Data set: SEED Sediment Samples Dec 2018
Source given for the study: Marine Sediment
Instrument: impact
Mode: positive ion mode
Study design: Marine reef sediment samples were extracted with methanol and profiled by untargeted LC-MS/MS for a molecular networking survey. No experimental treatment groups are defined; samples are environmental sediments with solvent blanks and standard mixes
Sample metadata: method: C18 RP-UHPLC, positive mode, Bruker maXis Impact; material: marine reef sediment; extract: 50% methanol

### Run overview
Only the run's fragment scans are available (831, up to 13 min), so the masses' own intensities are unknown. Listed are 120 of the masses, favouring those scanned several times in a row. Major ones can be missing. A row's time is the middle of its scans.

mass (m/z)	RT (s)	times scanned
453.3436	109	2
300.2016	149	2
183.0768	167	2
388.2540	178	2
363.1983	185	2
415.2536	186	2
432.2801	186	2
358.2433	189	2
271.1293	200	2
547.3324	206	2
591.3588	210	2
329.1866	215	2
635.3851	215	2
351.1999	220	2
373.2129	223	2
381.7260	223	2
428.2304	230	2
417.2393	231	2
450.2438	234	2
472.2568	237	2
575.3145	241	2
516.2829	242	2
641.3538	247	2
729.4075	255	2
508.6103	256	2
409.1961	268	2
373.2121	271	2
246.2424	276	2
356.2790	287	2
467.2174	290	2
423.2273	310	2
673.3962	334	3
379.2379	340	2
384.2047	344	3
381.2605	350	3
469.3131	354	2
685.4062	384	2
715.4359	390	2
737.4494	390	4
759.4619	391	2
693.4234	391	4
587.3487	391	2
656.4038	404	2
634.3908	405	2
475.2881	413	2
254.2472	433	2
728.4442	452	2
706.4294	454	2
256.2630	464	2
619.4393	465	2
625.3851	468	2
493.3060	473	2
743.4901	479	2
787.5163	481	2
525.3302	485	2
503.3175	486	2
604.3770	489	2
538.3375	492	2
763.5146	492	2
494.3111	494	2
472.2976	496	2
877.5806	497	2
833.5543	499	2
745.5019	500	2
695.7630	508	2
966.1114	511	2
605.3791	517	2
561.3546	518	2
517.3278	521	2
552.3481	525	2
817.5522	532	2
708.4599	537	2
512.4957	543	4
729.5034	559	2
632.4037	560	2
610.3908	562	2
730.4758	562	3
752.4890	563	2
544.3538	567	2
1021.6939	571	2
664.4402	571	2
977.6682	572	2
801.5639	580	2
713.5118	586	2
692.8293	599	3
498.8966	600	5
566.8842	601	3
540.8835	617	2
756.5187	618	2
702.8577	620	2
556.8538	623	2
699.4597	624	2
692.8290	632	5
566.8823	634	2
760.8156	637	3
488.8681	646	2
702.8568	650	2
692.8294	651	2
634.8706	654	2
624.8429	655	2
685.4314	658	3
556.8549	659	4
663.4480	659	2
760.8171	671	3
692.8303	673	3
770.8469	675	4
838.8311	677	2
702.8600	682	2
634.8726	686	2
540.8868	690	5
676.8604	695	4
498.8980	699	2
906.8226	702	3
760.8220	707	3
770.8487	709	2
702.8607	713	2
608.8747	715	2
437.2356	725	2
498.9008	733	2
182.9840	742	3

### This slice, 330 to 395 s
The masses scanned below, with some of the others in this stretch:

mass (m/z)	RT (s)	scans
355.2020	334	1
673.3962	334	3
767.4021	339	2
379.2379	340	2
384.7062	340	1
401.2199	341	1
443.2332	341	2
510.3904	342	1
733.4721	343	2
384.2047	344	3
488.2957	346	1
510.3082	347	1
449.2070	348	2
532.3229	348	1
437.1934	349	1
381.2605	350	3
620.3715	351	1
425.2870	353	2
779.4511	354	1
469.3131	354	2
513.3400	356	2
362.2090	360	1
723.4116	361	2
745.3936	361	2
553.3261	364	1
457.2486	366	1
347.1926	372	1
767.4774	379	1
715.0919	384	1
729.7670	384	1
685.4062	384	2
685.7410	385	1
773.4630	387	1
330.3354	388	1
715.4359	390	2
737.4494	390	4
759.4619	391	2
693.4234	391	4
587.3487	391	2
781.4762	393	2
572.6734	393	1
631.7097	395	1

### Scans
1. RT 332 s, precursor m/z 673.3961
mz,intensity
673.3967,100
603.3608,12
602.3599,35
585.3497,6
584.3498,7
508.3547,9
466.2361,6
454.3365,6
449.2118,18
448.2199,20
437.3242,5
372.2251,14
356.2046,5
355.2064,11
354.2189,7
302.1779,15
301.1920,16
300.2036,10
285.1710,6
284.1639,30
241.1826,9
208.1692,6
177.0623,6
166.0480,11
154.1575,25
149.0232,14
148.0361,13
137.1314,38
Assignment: Tentative composition C39H53N4O6+.
Peak formulas, by exact mass:
  137.1314: C10H17+
  149.0232: C8H5O3+
  177.0623: C4H9N4O4+
  208.1692: C13H22NO+
  241.1826: C17H23N+•
  284.1639: C18H22NO2+
  285.1710: C16H21N4O+
  302.1779: C21H22N2+•
  354.2189: C23H30O3+•
  355.2064: C26H27O+
  356.2046: C16H28N4O5+•
  372.2251: C18H32N2O6+•
  466.2361: C31H32NO3+
  673.3967: C39H53N4O6+ (precursor)

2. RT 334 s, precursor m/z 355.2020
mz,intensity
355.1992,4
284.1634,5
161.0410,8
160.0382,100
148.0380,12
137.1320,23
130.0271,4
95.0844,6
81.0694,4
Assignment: Tentative composition C21H27N2O3+. This scan alone may not settle the call.
Peak formulas, by exact mass:
  95.0844: C7H11+
  137.1320: C10H17+
  160.0382: C9H6NO2+ loss of C12H21NO
  284.1634: C18H22NO2+ loss of C3H5NO
  355.1992: C21H27N2O3+ (precursor)

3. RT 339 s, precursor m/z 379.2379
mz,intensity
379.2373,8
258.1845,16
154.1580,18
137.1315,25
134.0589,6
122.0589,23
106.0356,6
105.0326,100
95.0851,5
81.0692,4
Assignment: [M+H]+ of C24H30N2O2; best candidate, uncertain: N-[(5-benzamido-1,3,3-trimethylcyclohexyl)methyl]benzamide, CC1(C)CC(NC(=O)c2ccccc2)CC(C)(CNC(=O)c2ccccc2)C1. Likely class: Benzene and substituted derivatives.
Structure candidates for C24H30N2O2 [M+H]+, most likely first:
  N-[(5-benzamido-1,3,3-trimethylcyclohexyl)methyl]benzamide, CC1(C)CC(NC(=O)c2ccccc2)CC(C)(CNC(=O)c2ccccc2)C1: 65%
  N-[4-(2-benzamidopropan-2-yl)-1-methylcyclohexyl]benzamide, CC1(NC(=O)c2ccccc2)CCC(C(C)(C)NC(=O)c2ccccc2)CC1: 4%
  none of these: 31%
Peak formulas, by exact mass:
  95.0851: C7H11+
  105.0326: C7H5O+
  134.0589: C8H8NO+
  137.1315: C10H17+
  154.1580: C10H20N+
  258.1845: C17H24NO+ loss of C7H7NO
  379.2373: C24H31N2O2+ (precursor)

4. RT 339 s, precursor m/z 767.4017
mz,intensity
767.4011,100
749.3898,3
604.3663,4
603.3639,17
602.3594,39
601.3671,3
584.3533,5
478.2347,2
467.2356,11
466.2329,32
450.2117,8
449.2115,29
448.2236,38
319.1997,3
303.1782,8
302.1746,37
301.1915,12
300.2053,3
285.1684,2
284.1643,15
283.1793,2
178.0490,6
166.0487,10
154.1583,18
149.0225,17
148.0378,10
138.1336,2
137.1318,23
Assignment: Ion C44H55N4O8+, likely [M+H]+ of C44H54N4O8; structure open.
Peak formulas, by exact mass:
  137.1318: C10H17+
  148.0378: C6H4N4O+•
  149.0225: C8H5O3+
  154.1583: C10H20N+
  178.0490: C9H8NO3+
  283.1793: C18H23N2O+
  284.1643: C18H22NO2+
  301.1915: C18H25N2O2+
  302.1746: C18H24NO3+
  448.2236: C26H30N3O4+
  449.2115: C31H29O3+
  450.2117: C23H32NO8+
  466.2329: C26H32N3O5+
  584.3533: C41H46NO2+ loss of C3H9N3O6
  601.3671: C42H49O3+ loss of C2H6N4O5
  749.3898: C44H53N4O7+ loss of H2O
  767.4011: C44H55N4O8+ (precursor)

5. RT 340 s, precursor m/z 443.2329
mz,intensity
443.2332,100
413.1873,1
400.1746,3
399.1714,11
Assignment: Composition C28H31N2O3+; not identified further.

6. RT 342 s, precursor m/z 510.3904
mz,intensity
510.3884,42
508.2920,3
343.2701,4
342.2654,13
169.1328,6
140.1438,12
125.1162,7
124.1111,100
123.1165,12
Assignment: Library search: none. No formula scored well. Small ions: 140.1438 C9H18N+, 123.1165 C9H15+.

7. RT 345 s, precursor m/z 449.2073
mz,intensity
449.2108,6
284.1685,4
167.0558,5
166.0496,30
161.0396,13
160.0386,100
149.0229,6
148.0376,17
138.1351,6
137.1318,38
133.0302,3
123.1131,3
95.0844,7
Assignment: Ion C26H29N2O5+, likely [M+H]+ of C26H28N2O5; structure open.
Peak formulas, by exact mass:
  95.0844: C7H11+
  137.1318: C10H17+
  149.0229: C8H5O3+
  160.0386: C9H6NO2+
  166.0496: C8H8NO3+
  449.2108: C26H29N2O5+ (precursor)

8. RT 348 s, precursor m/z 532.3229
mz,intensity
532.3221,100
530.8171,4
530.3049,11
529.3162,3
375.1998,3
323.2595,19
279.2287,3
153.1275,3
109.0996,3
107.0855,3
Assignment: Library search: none. No formula scored well. Small ions: 153.1275 C10H17O+, 107.0855 C8H11+.

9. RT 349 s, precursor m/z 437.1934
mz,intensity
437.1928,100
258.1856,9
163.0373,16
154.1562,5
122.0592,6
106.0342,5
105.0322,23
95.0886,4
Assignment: Tentative composition C24H30NaO6+. This scan alone may not settle the call.

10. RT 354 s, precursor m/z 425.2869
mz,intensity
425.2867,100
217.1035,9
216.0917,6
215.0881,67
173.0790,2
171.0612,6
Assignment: Ion C22H42NaO6+, likely [M+Na]+ of C22H42O6; structure open.
Peak formulas, by exact mass:
  215.0881: C8H16NaO5+
  217.1035: C8H18NaO5+
  425.2867: C22H42NaO6+ (precursor)

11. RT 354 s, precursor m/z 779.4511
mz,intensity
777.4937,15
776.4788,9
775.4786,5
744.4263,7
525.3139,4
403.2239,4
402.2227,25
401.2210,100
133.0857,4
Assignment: Ion C48H60N4NaO4+, likely [2M+Na]+ of C24H30N2O2; structure open. This ion alone may not settle the call.
Peak formulas, by exact mass:
  401.2210: C26H29N2O2+

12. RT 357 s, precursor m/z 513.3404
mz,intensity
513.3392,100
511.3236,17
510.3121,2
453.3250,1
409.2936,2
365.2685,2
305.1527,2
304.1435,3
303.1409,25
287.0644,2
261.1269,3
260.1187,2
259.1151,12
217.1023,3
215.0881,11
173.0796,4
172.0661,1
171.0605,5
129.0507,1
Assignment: Tentative composition C26H50NaO8+.
Peak formulas, by exact mass:
  215.0881: C8H16NaO5+
  259.1151: C10H20NaO6+
  303.1409: C12H24NaO7+
  409.2936: C24H41O5+
  513.3392: C26H50NaO8+ (precursor)

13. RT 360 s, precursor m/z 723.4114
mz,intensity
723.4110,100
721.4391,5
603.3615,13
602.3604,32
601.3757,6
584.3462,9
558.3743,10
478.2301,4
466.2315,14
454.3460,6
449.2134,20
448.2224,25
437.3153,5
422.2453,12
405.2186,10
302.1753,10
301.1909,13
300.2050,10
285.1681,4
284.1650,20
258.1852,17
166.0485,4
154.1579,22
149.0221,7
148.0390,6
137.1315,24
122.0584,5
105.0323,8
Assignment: Ion C43H55N4O6+, likely [M+H]+ of C43H54N4O6; structure open.
Peak formulas, by exact mass:
  105.0323: C5H3N3+•
  122.0584: C5H6N4+•
  137.1315: C10H17+
  148.0390: C8H6NO2+
  154.1579: C10H20N+
  166.0485: C6H6N4O2+•
  258.1852: C17H24NO+
  284.1650: C18H22NO2+
  301.1909: C18H25N2O2+
  302.1753: C18H24NO3+
  405.2186: C28H27N3+•
  437.3153: C28H41N2O2+
  448.2224: C26H30N3O4+
  454.3460: C33H44N+
  466.2315: C26H32N3O5+
  558.3743: C40H48NO+ loss of C3H7N3O5
  584.3462: C36H46N3O4+ loss of C7H9NO2
  723.4110: C43H55N4O6+ (precursor)

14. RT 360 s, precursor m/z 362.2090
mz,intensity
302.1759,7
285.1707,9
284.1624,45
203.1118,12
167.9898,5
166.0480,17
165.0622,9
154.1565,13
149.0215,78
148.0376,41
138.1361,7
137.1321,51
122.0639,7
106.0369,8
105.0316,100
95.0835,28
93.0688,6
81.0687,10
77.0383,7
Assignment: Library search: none. No formula scored well. Losses from the precursor: C6H6 to 284.1624. Small ions: 137.1321 C10H17+, 77.0383 C6H5+.

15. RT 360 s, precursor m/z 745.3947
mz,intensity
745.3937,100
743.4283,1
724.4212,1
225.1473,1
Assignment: Comes out with scan 13, and the two masses fit one molecule, C43H54N4O6, as [M+H]+ there and [M+Na]+ here. So this ion is probably C43H54N4NaO6+.

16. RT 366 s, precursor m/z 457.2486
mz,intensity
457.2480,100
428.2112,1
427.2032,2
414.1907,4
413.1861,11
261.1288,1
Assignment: Composition C29H33N2O3+; not identified further. Likely class: Benzopyrans.
Structure candidates, most likely first:
  CCN(CC)c1ccc2c(-c3ccccc3C(=O)OC)c3ccc(=[N+](CC)CC)cc-3oc2c1 as [M]+: 26%
  CCN(CC)c1ccc2c(c1)Oc1cc(N(CC)CC)ccc1C21OC(=O)c2cc(C)ccc21 as [M+H]+: 4%
  none of these: 70%
Peak formulas, by exact mass:
  413.1861: C26H25N2O3+ loss of C3H8
  457.2480: C29H33N2O3+ (precursor)

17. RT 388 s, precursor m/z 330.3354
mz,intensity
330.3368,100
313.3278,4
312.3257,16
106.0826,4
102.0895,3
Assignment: Composition C20H44NO2+; not identified further. This scan alone may not settle the call.
Peak formulas, by exact mass:
  312.3257: C20H42NO+ loss of H2O
  330.3368: C20H44NO2+ (precursor)

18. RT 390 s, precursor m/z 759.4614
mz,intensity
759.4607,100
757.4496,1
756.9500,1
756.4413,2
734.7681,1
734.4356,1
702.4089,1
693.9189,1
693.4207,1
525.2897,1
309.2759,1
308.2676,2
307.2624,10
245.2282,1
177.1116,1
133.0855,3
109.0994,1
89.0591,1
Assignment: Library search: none. No formula scored well. Small ions: 133.0855 C6H13O3+, 89.0591 C4H9O2+. Often a marker: 133.0855 (polyethylene glycol unit); isomers are possible.

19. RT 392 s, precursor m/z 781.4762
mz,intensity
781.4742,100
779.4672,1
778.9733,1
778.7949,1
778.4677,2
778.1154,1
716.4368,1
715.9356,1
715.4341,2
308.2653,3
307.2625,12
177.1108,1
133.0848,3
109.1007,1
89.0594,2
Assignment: Tentative composition C42H69O13+. This scan alone may not settle the call.
Peak formulas, by exact mass:
  89.0594: C4H9O2+
  109.1007: C8H13+
  133.0848: C6H13O3+
  307.2625: C20H35O2+

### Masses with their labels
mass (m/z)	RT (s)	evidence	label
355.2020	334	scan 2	tentatively C21H27N2O3+
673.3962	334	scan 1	tentatively C39H53N4O6+
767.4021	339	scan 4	probably C44H54N4O8 [M+H]+
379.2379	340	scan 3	tentatively N-[(5-benzamido-1,3,3-trimethylcyclohexyl)methyl]benzamide, C24H30N2O2 [M+H]+, usually a lab contaminant
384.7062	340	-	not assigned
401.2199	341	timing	probably [M+Na]+ of the molecule that gives 379.2379 (C24H30N2O2), usually a lab contaminant
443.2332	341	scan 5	probably C28H31N2O3+
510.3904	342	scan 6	not assigned
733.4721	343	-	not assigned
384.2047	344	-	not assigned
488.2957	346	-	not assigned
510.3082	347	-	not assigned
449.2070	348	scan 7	probably C26H28N2O5 [M+H]+
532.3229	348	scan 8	not assigned
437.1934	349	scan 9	tentatively C24H30NaO6+
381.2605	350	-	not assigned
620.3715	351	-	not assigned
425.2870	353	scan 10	probably C22H42O6 [M+Na]+
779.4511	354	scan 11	probably C24H30N2O2 [2M+Na]+
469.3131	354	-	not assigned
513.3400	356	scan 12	tentatively C26H50NaO8+
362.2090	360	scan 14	not assigned
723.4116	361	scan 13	probably C43H54N4O6 [M+H]+
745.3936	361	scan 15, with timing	probably [M+Na]+ of the molecule that gives 723.4116 (C43H54N4O6)
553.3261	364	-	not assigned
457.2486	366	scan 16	C29H33N2O3+
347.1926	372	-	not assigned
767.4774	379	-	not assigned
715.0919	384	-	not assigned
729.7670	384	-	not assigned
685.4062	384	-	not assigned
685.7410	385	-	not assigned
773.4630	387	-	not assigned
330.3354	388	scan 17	probably C20H44NO2+
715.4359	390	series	probably an ethoxylated polymer, one of a series with steps of C2H4O
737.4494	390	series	probably an ethoxylated polymer, one of a series with steps of C2H4O
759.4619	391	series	probably an ethoxylated polymer, one of a series with steps of C2H4O
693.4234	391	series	probably an ethoxylated polymer, one of a series with steps of C2H4O
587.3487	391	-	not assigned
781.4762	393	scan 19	tentatively C42H69O13+, in a PEG-type series, so probably a contaminant
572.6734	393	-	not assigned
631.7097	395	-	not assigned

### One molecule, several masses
- At 340 s, 2 masses probably come from one molecule, tentatively N-[(5-benzamido-1,3,3-trimethylcyclohexyl)methyl]benzamide (C24H30N2O2), usually a lab contaminant: 379.2379 [M+H]+ and 401.2199 [M+Na]+.
- At 361 s, 2 masses probably come from one molecule, C43H54N4O6: 723.4116 [M+H]+ and 745.3936 [M+Na]+.